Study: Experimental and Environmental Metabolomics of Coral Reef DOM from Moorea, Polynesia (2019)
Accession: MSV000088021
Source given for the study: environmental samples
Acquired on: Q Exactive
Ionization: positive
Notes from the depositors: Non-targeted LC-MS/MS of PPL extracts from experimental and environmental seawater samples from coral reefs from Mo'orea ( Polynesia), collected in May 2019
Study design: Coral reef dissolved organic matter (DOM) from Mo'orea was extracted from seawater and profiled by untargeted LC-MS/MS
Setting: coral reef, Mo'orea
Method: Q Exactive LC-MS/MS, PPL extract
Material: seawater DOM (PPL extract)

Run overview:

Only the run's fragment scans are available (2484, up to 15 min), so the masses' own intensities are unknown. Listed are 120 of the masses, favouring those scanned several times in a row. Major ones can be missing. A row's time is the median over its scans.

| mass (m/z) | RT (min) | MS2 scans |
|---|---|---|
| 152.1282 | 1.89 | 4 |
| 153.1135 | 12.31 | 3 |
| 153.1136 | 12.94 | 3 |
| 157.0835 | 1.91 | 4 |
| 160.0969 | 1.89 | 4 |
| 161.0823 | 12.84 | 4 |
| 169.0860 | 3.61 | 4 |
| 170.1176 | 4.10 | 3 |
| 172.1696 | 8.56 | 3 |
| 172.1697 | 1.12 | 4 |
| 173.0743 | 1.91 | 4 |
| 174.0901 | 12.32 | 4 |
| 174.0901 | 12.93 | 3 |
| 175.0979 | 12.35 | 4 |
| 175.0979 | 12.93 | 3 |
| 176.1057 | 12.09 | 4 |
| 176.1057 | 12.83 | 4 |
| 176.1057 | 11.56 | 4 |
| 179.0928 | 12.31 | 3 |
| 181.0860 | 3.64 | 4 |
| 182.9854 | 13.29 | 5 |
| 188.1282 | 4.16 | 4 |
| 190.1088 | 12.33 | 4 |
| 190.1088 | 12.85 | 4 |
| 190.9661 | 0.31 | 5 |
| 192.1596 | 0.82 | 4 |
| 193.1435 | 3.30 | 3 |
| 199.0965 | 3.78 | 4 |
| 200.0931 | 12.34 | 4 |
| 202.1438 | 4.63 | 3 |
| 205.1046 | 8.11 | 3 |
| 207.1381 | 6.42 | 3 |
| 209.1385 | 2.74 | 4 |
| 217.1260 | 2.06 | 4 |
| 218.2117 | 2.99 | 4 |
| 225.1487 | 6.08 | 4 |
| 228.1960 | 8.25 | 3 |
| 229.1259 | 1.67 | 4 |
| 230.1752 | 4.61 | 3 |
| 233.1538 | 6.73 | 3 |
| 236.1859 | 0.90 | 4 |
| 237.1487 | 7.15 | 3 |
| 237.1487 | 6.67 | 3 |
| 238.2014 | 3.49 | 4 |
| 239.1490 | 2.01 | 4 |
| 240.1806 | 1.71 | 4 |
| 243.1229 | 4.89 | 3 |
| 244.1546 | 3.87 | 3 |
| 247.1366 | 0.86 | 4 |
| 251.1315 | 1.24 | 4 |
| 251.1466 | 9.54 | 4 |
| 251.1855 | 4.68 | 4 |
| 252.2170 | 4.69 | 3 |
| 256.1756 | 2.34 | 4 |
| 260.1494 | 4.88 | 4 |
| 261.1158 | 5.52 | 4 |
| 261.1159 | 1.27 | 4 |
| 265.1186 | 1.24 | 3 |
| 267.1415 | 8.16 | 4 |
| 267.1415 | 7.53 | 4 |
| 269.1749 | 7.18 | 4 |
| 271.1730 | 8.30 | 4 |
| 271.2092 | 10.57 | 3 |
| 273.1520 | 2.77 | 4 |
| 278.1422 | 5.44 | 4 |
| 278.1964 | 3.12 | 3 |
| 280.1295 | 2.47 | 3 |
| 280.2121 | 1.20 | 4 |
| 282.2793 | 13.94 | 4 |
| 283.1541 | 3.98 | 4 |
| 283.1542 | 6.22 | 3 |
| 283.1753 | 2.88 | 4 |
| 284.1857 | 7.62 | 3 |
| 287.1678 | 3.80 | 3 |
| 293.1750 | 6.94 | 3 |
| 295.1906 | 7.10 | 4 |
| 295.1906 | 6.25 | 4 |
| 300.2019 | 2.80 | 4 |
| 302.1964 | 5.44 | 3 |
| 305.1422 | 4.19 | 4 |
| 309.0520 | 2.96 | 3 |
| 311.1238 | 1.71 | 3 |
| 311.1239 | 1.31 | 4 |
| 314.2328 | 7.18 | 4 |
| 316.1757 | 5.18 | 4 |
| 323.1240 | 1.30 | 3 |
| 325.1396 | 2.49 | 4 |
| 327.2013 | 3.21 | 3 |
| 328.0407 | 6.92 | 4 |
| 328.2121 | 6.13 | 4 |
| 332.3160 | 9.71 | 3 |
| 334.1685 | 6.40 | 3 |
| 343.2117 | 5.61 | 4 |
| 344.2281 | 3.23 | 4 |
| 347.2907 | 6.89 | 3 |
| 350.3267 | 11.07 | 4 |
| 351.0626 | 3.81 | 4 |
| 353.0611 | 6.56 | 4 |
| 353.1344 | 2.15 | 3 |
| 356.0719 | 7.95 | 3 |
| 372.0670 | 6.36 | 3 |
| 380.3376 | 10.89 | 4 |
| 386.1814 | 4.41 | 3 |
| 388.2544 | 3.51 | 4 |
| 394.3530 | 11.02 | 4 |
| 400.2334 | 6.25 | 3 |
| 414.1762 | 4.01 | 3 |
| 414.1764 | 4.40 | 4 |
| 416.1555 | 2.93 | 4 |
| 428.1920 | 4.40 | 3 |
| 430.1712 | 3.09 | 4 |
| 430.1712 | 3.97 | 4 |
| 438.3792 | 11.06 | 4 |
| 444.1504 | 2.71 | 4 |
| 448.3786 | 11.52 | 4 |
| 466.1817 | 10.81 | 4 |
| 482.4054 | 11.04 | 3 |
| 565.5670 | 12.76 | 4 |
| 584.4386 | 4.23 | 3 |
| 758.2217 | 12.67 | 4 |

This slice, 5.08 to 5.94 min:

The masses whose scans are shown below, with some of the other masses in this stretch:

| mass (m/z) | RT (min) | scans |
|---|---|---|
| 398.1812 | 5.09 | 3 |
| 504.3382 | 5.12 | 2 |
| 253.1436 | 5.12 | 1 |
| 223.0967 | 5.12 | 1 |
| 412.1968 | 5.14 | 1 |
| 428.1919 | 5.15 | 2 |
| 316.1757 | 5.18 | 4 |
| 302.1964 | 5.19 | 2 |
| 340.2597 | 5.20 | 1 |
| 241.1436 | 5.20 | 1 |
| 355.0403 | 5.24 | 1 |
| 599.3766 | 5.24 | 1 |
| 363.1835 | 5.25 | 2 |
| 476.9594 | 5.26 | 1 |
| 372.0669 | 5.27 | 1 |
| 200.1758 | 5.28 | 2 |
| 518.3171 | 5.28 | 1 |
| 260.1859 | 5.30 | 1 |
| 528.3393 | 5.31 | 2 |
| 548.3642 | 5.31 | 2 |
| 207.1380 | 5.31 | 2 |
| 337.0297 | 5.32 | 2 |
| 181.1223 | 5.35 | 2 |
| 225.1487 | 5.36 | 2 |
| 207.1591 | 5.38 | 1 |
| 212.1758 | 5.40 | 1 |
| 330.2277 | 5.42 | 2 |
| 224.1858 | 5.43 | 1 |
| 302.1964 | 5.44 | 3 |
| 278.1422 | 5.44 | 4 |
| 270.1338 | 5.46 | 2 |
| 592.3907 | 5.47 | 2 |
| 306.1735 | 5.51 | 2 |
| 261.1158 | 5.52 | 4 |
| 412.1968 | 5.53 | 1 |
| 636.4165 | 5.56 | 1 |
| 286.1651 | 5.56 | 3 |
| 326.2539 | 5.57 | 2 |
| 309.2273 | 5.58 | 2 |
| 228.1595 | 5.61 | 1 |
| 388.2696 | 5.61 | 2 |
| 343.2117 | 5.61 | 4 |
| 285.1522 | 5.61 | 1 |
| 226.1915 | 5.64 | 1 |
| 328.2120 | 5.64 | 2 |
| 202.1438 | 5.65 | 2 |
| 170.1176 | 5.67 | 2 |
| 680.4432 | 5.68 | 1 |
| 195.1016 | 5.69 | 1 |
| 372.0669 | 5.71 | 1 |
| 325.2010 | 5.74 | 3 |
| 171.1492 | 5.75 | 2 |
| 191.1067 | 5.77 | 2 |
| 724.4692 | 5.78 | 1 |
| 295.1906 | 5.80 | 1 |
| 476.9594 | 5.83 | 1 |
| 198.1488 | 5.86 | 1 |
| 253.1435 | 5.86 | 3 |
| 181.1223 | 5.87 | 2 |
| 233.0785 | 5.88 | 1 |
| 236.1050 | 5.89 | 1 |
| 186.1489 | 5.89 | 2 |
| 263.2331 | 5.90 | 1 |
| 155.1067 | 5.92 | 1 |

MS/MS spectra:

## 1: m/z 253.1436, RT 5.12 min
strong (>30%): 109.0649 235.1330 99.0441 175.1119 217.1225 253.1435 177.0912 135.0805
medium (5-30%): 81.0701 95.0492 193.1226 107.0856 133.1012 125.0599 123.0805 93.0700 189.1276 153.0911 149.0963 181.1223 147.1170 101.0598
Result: The ion is C14H21O4+. Confidence 1.00.
Peak formulas, by exact mass:
  81.0701 C6H9+
  93.0700 C7H9+
  95.0492 C6H7O+
  99.0441 C5H7O2+
  101.0598 C5H9O2+
  107.0856 C8H11+
  109.0649 C7H9O+
  125.0599 C7H9O2+
  133.1012 C10H13+
  135.0805 C9H11O+
  147.1170 C11H15+
  149.0963 C10H13O+
  153.0911 C9H13O2+
  175.1119 C12H15O+ (loss of C2H6O3)
  177.0912 C11H13O2+ (loss of C3H8O2)
  181.1223 C11H17O2+ (loss of C3H4O2)
  189.1276 C13H17O+ (loss of CH2O2 + H2O)
  193.1226 C12H17O2+ (loss of C2H4O2)
  217.1225 C14H17O2+ (loss of 2 H2O)
  235.1330 C14H19O3+ (loss of H2O)
  253.1435 C14H21O4+ precursor

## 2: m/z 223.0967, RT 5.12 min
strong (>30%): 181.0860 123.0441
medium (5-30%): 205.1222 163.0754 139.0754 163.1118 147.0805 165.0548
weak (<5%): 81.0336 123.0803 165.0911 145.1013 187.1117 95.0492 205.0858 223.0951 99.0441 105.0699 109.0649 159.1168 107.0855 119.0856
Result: The ion is C12H15O4+. Confidence 1.00.
Peak formulas, by exact mass:
  81.0336 C5H5O+
  123.0441 C7H7O2+
  139.0754 C8H11O2+ (loss of C4H4O2)
  145.1013 C11H13+ (loss of CH2O4)
  147.0805 C10H11O+ (loss of C2H4O3)
  163.0754 C10H11O2+ (loss of C2H4O2)
  165.0548 C9H9O3+ (loss of C3H6O)
  165.0911 C10H13O2+ (loss of C2H2O2)
  181.0860 C10H13O3+ (loss of C2H2O)
  223.0951 C12H15O4+ precursor

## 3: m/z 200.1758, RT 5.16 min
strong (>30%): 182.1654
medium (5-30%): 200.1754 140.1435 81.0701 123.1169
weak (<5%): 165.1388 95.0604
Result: Ion C10H22N3O+, likely [M+H]+ of C10H21N3O; structure open. Confidence 0.95.
Peak formulas, by exact mass:
  81.0701 C6H9+
  123.1169 C9H15+ (loss of CH7N3O)
  140.1435 C9H18N+ (loss of CH4N2O)
  182.1654 C10H20N3+ (loss of H2O)
  200.1754 C10H22N3O+ precursor

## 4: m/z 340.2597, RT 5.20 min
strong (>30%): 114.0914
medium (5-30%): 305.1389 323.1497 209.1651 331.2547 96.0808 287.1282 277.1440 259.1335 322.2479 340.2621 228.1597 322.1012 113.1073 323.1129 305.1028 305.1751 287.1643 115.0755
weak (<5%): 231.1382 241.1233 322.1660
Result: Ion C18H34N3O3+, likely [M+H]+ of C18H33N3O3; structure open. Confidence 0.87.
Candidates for C18H33N3O3 [M+H]+, with the chance of each:
  O=C1CCCCCNC(=O)CCCCCNC(=O)CCCCCN1, p=0.25
  something else, p=0.75
Peak formulas, by exact mass:
  96.0808 C6H10N+
  113.1073 C6H13N2+
  114.0914 C6H12NO+
  115.0755 C6H11O2+
  209.1651 C12H21N2O+
  228.1597 C12H22NO3+
  340.2621 C18H34N3O3+ precursor

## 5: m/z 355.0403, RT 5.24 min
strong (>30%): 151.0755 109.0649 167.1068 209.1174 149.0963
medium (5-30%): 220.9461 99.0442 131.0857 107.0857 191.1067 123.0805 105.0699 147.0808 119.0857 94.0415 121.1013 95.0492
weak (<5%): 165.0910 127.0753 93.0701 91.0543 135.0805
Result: Fragments with one fitting formula: 151.0755 C9H11O2+, 149.0963 C10H13O+, 131.0857 C10H11+, 121.1013 C9H13+, 119.0857 C9H11+, 109.0649 C7H9O+, 107.0857 C8H11+, 105.0699 C8H9+, 99.0442 C5H7O2+, 95.0492 C6H7O+. Formula candidates: C13H16BrN4O3+ 0.31; C16H16ClO5S+ 0.11. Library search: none.

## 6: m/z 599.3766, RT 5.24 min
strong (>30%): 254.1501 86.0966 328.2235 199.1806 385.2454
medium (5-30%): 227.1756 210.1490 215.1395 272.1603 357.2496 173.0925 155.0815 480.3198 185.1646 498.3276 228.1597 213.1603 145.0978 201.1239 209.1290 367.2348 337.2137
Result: Ion C28H51N6O8+, likely [M+H]+ of C28H50N6O8; structure open. Confidence 0.84.
Peak formulas, by exact mass:
  86.0966 C5H12N+
  145.0978 C6H13N2O2+
  155.0815 C7H11N2O2+
  173.0925 C7H13N2O3+
  185.1646 C10H21N2O+
  199.1806 C11H23N2O+
  201.1239 C9H17N2O3+
  209.1290 C11H17N2O2+
  210.1490 C12H20NO2+
  213.1603 C11H21N2O2+
  215.1395 C10H19N2O3+
  227.1756 C12H23N2O2+
  228.1597 C12H22NO3+
  254.1501 C12H20N3O3+
  272.1603 C12H22N3O4+
  328.2235 C16H30N3O4+
  357.2496 C17H33N4O4+
  367.2348 C18H31N4O4+
  385.2454 C18H33N4O5+

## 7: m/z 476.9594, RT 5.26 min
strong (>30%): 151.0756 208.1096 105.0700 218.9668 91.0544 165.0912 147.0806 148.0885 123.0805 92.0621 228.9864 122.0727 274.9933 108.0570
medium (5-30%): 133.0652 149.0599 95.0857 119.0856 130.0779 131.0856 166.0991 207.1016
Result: Fragments with one fitting formula: 165.0912 C10H13O2+, 151.0756 C9H11O2+, 131.0856 C10H11+, 119.0856 C9H11+, 105.0700 C8H9+, 95.0857 C7H11+, 91.0544 C7H7+. Commonly read as 91.0544 (benzyl or tropylium), though other structures fit. No formula scored well. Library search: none.

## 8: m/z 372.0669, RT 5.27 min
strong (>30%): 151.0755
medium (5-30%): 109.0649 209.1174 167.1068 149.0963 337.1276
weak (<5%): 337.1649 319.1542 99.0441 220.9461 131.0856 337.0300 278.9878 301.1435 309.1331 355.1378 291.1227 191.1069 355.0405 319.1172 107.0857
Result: Ion formula probably C16H19ClNO5S+. Confidence 0.53.
Peak formulas, by exact mass:
  109.0649 C7H9O+
  149.0963 C10H13O+
  151.0755 C9H11O2+
  167.1068 C10H15O2+
  209.1174 C12H17O3+

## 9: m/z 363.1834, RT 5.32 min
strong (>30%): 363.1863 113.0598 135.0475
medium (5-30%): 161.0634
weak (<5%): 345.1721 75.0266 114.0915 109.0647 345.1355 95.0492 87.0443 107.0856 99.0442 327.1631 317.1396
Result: Fragments with one fitting formula: 113.0598 C6H9O2+. Formula candidates: C17H31O6S+ 0.16. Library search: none.

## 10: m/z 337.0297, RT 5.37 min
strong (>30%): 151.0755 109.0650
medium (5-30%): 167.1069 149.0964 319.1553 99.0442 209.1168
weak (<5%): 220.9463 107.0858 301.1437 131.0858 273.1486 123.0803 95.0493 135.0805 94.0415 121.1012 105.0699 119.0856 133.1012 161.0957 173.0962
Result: Fragments with one fitting formula: 109.0650 C7H9O+, 99.0442 C5H7O2+. Formula candidates: C13H14BrN4O2+ 0.31. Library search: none.

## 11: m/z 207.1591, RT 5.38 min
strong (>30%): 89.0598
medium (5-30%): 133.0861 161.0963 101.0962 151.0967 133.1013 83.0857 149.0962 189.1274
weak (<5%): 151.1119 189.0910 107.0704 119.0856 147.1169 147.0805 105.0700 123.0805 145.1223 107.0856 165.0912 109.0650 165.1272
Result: [M+H]+ of C10H22O4; a weak lead is Triethylene glycol monobutyl ether, CCCCOCCOCCOCCO or something close to it. Confidence 0.63.
Peak formulas, by exact mass:
  83.0857 C6H11+
  89.0598 C4H9O2+
  101.0962 C6H13O+
  133.0861 C6H13O3+ (loss of C4H10O)
  151.0967 C6H15O4+ (loss of C4H8)

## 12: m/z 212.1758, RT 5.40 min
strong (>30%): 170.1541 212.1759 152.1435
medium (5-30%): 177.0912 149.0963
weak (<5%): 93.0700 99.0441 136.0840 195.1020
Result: Ion C11H22N3O+, likely [M+H]+ of C11H21N3O; structure open. Confidence 0.80.
Peak formulas, by exact mass:
  152.1435 C10H18N+ (loss of CH4N2O)
  170.1541 C10H20NO+ (loss of CH2N2)
  212.1759 C11H22N3O+ precursor

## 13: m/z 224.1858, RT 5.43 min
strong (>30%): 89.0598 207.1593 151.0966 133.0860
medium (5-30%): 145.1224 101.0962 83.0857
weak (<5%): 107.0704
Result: Elutes with scan 11, and together they fit one molecule, C10H22O4, as [M+H]+ there and [M+NH4]+ here. C10H22O4, seen as [M+NH4]+; assigned to Triethylene glycol monobutyl ether, CCCCOCCOCCOCCO. Confidence 0.96.
Candidates for C10H22O4 [M+NH4]+, with the chance of each:
  Triethylene glycol monobutyl ether, CCCCOCCOCCOCCO, p=0.96
  something else, p=0.04
Peak formulas, by exact mass:
  83.0857 C6H11+
  89.0598 C4H9O2+ (piece *CCOCCO)
  101.0962 C6H13O+ (piece *CCOCCCC)
  107.0704 C4H11O3+ (piece *OCCOCCO)
  145.1224 C8H17O2+ (piece *CCOCCOCCCC)
  151.0966 C6H15O4+ (piece *OCCOCCOCCO)
  207.1593 C10H23O4+ (loss of NH3)

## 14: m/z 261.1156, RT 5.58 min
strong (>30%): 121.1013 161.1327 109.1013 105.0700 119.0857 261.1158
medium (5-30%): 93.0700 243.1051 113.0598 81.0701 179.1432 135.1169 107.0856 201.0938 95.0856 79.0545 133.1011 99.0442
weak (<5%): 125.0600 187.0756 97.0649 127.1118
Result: Ion C12H21O4S+, likely [M+H]+ of C12H20O4S; structure open. Confidence 0.73.
Peak formulas, by exact mass:
  79.0545 C6H7+
  81.0701 C6H9+
  93.0700 C7H9+
  95.0856 C7H11+
  97.0649 C6H9O+
  99.0442 C5H7O2+
  105.0700 C8H9+
  107.0856 C8H11+
  109.1013 C8H13+
  113.0598 C6H9O2+
  119.0857 C9H11+
  121.1013 C9H13+
  125.0600 C7H9O2+
  127.1118 C8H15O+
  133.1011 C10H13+
  135.1169 C10H15+
  161.1327 C12H17+
  179.1432 C12H19O+ (loss of H2O3S)
  201.0938 C10H17O2S+ (loss of C2H4O2)
  243.1051 C12H19O3S+ (loss of H2O)
  261.1158 C12H21O4S+ precursor

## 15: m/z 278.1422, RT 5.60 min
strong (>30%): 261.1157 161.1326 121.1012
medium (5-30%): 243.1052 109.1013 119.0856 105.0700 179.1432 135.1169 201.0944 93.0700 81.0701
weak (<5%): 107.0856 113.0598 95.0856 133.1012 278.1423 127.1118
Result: Appears at about the same time as scan 14, and the two masses fit one molecule, C12H20O4S, as [M+H]+ there and [M+NH4]+ here. The ion is then C12H24NO4S+.
Peak formulas, by exact mass:
  81.0701 C6H9+
  93.0700 C7H9+
  105.0700 C8H9+
  109.1013 C8H13+
  119.0856 C9H11+
  121.1012 C9H13+
  135.1169 C10H15+
  179.1432 C12H19O+
  201.0944 C10H17O2S+ (loss of C2H7NO2)
  243.1052 C12H19O3S+ (loss of H2O + NH3)
  261.1157 C12H21O4S+ (loss of NH3)
  278.1423 C12H24NO4S+ precursor

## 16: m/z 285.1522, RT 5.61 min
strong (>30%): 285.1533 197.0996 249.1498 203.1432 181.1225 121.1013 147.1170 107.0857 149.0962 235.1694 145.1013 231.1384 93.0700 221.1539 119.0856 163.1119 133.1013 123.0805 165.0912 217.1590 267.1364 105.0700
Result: Ion formula probably C15H25O3S+. This spectrum alone may not be enough to confirm it. Confidence 0.71.
Peak formulas, by exact mass:
  93.0700 C7H9+
  105.0700 C8H9+
  107.0857 C8H11+
  119.0856 C9H11+
  121.1013 C9H13+
  133.1013 C10H13+
  145.1013 C11H13+
  147.1170 C11H15+
  149.0962 C10H13O+
  163.1119 C11H15O+
  165.0912 C10H13O2+
  181.1225 C11H17O2+
  197.0996 C11H17OS+ (loss of C4H8O2)
  203.1432 C14H19O+
  217.1590 C15H21O+
  221.1539 C14H21O2+ (loss of CH4OS)
  231.1384 C15H19O2+
  235.1694 C15H23O2+ (loss of H2OS)
  285.1533 C15H25O3S+ precursor

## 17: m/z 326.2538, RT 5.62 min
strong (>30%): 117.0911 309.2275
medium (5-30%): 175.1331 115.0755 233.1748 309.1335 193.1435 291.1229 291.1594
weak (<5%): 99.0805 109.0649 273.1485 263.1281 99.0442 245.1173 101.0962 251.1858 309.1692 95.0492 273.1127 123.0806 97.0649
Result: [M+NH4]+ of C15H32O6; a weak lead is PPG (5), CC(O)COC(C)COC(C)COC(C)COC(C)CO or something close to it. Confidence 0.55.
Candidates for C15H32O6 [M+NH4]+, with the chance of each:
  PPG (5), CC(O)COC(C)COC(C)COC(C)COC(C)CO, p=0.32
  OCCCOCCCOCCCOCCCOCCCO, p=0.22
  CC(O)COCC(C)OCC(C)OCC(C)OCC(C)O (in silico), p=0.06
  CC(O)COC(C)COCC(C)OCC(C)OCC(C)O, p=0.04
  CC(O)COCC(C)OC(C)COCC(C)OC(C)CO, p=0.03
  something else, p=0.33
Peak formulas, by exact mass:
  99.0805 C6H11O+
  109.0649 C7H9O+
  115.0755 C6H11O2+
  117.0911 C6H13O2+
  175.1331 C9H19O3+
  193.1435 C9H21O4+
  233.1748 C12H25O4+
  309.2275 C15H33O6+ (loss of NH3)

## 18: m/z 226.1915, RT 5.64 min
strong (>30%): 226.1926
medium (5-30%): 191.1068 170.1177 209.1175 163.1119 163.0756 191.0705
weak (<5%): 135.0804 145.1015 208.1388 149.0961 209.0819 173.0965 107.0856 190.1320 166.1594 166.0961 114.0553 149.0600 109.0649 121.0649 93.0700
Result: Ion formula probably C12H24N3O+. This spectrum alone may not be enough to confirm it.

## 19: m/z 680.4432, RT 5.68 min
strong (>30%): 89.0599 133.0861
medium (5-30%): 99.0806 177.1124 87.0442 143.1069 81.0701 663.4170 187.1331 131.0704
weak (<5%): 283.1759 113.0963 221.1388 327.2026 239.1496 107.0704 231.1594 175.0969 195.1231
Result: [M+NH4]+ of C30H62O15; a weak lead is OCCOCCOCCOCCOCCOCCOCCCCOCCOCCOCCOCCOCCOCCOCCO or something close to it. Confidence 0.52.
Peak formulas, by exact mass:
  81.0701 C6H9+
  87.0442 C4H7O2+
  89.0599 C4H9O2+
  99.0806 C6H11O+
  131.0704 C6H11O3+
  133.0861 C6H13O3+
  143.1069 C8H15O2+
  177.1124 C8H17O4+
  187.1331 C10H19O3+
  283.1759 C12H27O7+
  663.4170 C30H63O15+ (loss of NH3)

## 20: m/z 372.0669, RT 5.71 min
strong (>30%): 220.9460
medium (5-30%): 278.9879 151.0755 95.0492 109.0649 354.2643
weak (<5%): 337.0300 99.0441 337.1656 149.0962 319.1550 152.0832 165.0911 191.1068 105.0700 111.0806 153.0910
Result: Fragments with one fitting formula: 151.0755 C9H11O2+, 109.0649 C7H9O+, 95.0492 C6H7O+. No formula scored well. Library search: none.

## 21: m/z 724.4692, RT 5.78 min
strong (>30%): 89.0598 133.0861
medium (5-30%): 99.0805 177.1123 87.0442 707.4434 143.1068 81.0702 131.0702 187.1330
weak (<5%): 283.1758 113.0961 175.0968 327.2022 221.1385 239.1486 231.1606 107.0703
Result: Ion C32H70NO16+, likely [M+NH4]+ of C32H66O16; structure open. Confidence 0.80. Likely class: Organooxygen compounds.
Peak formulas, by exact mass:
  81.0702 C6H9+
  87.0442 C4H7O2+
  89.0598 C4H9O2+
  99.0805 C6H11O+
  131.0702 C6H11O3+
  133.0861 C6H13O3+
  143.1068 C8H15O2+
  177.1123 C8H17O4+
  187.1330 C10H19O3+
  707.4434 C32H67O16+ (loss of NH3)

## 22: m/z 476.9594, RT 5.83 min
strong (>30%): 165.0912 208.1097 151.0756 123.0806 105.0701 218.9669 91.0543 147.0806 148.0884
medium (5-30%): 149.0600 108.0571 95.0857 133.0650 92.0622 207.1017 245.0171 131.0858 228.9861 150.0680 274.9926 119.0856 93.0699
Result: Fragments with one fitting formula: 165.0912 C10H13O2+, 151.0756 C9H11O2+, 131.0858 C10H11+, 119.0856 C9H11+, 105.0701 C8H9+, 95.0857 C7H11+, 93.0699 C7H9+, 91.0543 C7H7+. Commonly read as 91.0543 (benzyl or tropylium), though other structures fit. No formula scored well. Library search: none.

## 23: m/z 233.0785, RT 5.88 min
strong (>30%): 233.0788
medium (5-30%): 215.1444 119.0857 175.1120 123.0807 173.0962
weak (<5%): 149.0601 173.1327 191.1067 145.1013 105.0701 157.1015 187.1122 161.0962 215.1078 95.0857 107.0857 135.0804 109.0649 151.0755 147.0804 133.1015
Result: Ion formula probably C11H14NaO4+. Confidence 0.59.
Peak formulas, by exact mass:
  95.0857 C7H11+
  105.0701 C8H9+
  107.0857 C8H11+
  109.0649 C7H9O+
  119.0857 C9H11+
  135.0804 C9H11O+ (loss of C2H3NaO3)
  147.0804 C10H11O+ (loss of CH3NaO3)
  149.0601 C9H9O2+ (loss of C2H5NaO2)
  151.0755 C9H11O2+ (loss of C2H3NaO2)
  233.0788 C11H14NaO4+ precursor

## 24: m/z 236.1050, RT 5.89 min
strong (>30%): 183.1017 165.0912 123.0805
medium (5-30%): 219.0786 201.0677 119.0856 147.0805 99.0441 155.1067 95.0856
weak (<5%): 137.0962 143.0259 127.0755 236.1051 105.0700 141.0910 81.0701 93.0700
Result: The ion is C10H19ClNO3+. Confidence 0.97.
Peak formulas, by exact mass:
  95.0856 C7H11+
  99.0441 C5H7O2+
  119.0856 C9H11+
  137.0962 C9H13O+
  155.1067 C9H15O2+ (loss of CH4ClNO)
  201.0677 C10H14ClO2+ (loss of H2O + NH3)
  219.0786 C10H16ClO3+ (loss of NH3)
  236.1051 C10H19ClNO3+ precursor

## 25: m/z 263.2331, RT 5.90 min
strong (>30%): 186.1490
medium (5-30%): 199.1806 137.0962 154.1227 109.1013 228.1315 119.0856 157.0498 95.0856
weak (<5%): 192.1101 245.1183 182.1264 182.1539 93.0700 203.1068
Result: Formula candidates: C13H31N2O3+ 0.18. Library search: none.

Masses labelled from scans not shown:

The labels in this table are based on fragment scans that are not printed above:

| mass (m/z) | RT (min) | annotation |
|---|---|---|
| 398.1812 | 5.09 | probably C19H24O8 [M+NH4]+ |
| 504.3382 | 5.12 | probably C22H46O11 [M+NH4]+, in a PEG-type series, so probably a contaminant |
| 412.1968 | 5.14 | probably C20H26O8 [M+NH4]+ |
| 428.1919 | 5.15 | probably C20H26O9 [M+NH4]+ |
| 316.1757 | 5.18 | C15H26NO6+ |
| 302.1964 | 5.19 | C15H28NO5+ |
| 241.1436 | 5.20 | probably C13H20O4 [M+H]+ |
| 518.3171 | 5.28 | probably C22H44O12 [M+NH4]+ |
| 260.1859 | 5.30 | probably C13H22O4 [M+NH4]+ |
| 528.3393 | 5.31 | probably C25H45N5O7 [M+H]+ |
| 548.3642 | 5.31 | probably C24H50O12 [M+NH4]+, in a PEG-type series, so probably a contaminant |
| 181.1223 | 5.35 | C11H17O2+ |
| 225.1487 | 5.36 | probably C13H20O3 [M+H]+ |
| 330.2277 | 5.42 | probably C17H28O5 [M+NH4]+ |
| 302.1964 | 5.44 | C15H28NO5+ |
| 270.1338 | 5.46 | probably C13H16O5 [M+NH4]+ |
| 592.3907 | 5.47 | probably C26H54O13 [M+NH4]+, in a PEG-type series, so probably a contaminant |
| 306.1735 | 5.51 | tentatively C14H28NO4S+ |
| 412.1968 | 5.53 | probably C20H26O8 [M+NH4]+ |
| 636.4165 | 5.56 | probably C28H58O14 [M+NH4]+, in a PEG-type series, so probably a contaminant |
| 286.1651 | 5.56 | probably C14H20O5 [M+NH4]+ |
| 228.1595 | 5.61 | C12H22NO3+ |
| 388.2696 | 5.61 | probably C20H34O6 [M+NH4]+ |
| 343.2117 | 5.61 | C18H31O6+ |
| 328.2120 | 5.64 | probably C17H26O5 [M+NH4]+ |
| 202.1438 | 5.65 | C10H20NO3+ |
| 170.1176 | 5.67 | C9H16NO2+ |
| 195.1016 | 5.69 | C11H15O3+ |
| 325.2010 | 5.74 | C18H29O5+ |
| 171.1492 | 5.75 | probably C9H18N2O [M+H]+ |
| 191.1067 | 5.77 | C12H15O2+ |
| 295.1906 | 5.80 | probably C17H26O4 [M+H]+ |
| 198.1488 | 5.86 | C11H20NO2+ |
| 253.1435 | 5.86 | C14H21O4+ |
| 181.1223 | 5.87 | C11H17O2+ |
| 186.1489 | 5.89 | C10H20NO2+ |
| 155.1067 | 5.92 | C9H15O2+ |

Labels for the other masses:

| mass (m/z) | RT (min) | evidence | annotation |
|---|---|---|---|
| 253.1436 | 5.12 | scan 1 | C14H21O4+ |
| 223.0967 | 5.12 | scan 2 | C12H15O4+ |
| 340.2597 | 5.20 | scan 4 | probably C18H33N3O3 [M+H]+ |
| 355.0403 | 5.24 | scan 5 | not assigned |
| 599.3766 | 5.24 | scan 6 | probably C28H50N6O8 [M+H]+ |
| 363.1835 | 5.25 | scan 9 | not assigned |
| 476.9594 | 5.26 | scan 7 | not assigned |
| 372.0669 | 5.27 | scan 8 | tentatively C16H19ClNO5S+ |
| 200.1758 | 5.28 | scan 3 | probably C10H21N3O [M+H]+ |
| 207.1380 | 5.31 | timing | probably [M+H-H2O]+ of the molecule that gives 225.1487 (C13H20O3) |
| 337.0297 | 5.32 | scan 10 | not assigned |
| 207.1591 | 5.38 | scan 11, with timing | probably [M+H]+ of the molecule that gives 224.1858 (Triethylene glycol monobutyl ether), usually a lab contaminant |
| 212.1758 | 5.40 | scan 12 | probably C11H21N3O [M+H]+ |
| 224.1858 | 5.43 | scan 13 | Triethylene glycol monobutyl ether, C10H22O4 [M+NH4]+, usually a lab contaminant |
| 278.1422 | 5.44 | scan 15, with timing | probably [M+NH4]+ of the molecule that gives 261.1158 (C12H20O4S) |
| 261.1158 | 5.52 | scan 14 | probably C12H20O4S [M+H]+ |
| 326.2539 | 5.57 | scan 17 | tentatively PPG (5) or an isomer, C15H32O6 [M+NH4]+, usually a lab contaminant |
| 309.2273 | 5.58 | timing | probably [M+H]+ of the molecule that gives 326.2539 (tentatively PPG (5) or an isomer), usually a lab contaminant |
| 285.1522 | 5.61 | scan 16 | tentatively C15H25O3S+ |
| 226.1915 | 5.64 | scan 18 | tentatively C12H24N3O+ |
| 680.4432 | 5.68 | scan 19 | tentatively OCCOCCOCCOCCOCCOCCOCCCCOCCOCCOCCOCCOCCOCCOCCO or an isomer, C30H62O15 [M+NH4]+, usually a lab contaminant |
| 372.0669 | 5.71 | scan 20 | not assigned |
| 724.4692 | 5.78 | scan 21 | probably C32H66O16 [M+NH4]+, in a PEG-type series, so probably a contaminant |
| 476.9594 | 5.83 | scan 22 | not assigned |
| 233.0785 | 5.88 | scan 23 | tentatively C11H14NaO4+ |
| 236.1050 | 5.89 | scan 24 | C10H19ClNO3+ |
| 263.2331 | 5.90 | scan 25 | not assigned |

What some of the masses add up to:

- At 5.36 min, 2 masses probably come from one molecule, C13H20O3: 225.1487 [M+H]+ and 207.1380 [M+H-H2O]+.
- At 5.43 min, 2 masses probably come from one molecule, Triethylene glycol monobutyl ether (C10H22O4), usually a lab contaminant: 224.1858 [M+NH4]+ and 207.1591 [M+H]+.
- At 5.52 min, 2 masses probably come from one molecule, C12H20O4S: 261.1158 [M+H]+ and 278.1422 [M+NH4]+.
- At 5.57 min, 2 masses probably come from one molecule, tentatively PPG (5) or an isomer (C15H32O6), usually a lab contaminant: 326.2539 [M+NH4]+ and 309.2273 [M+H]+.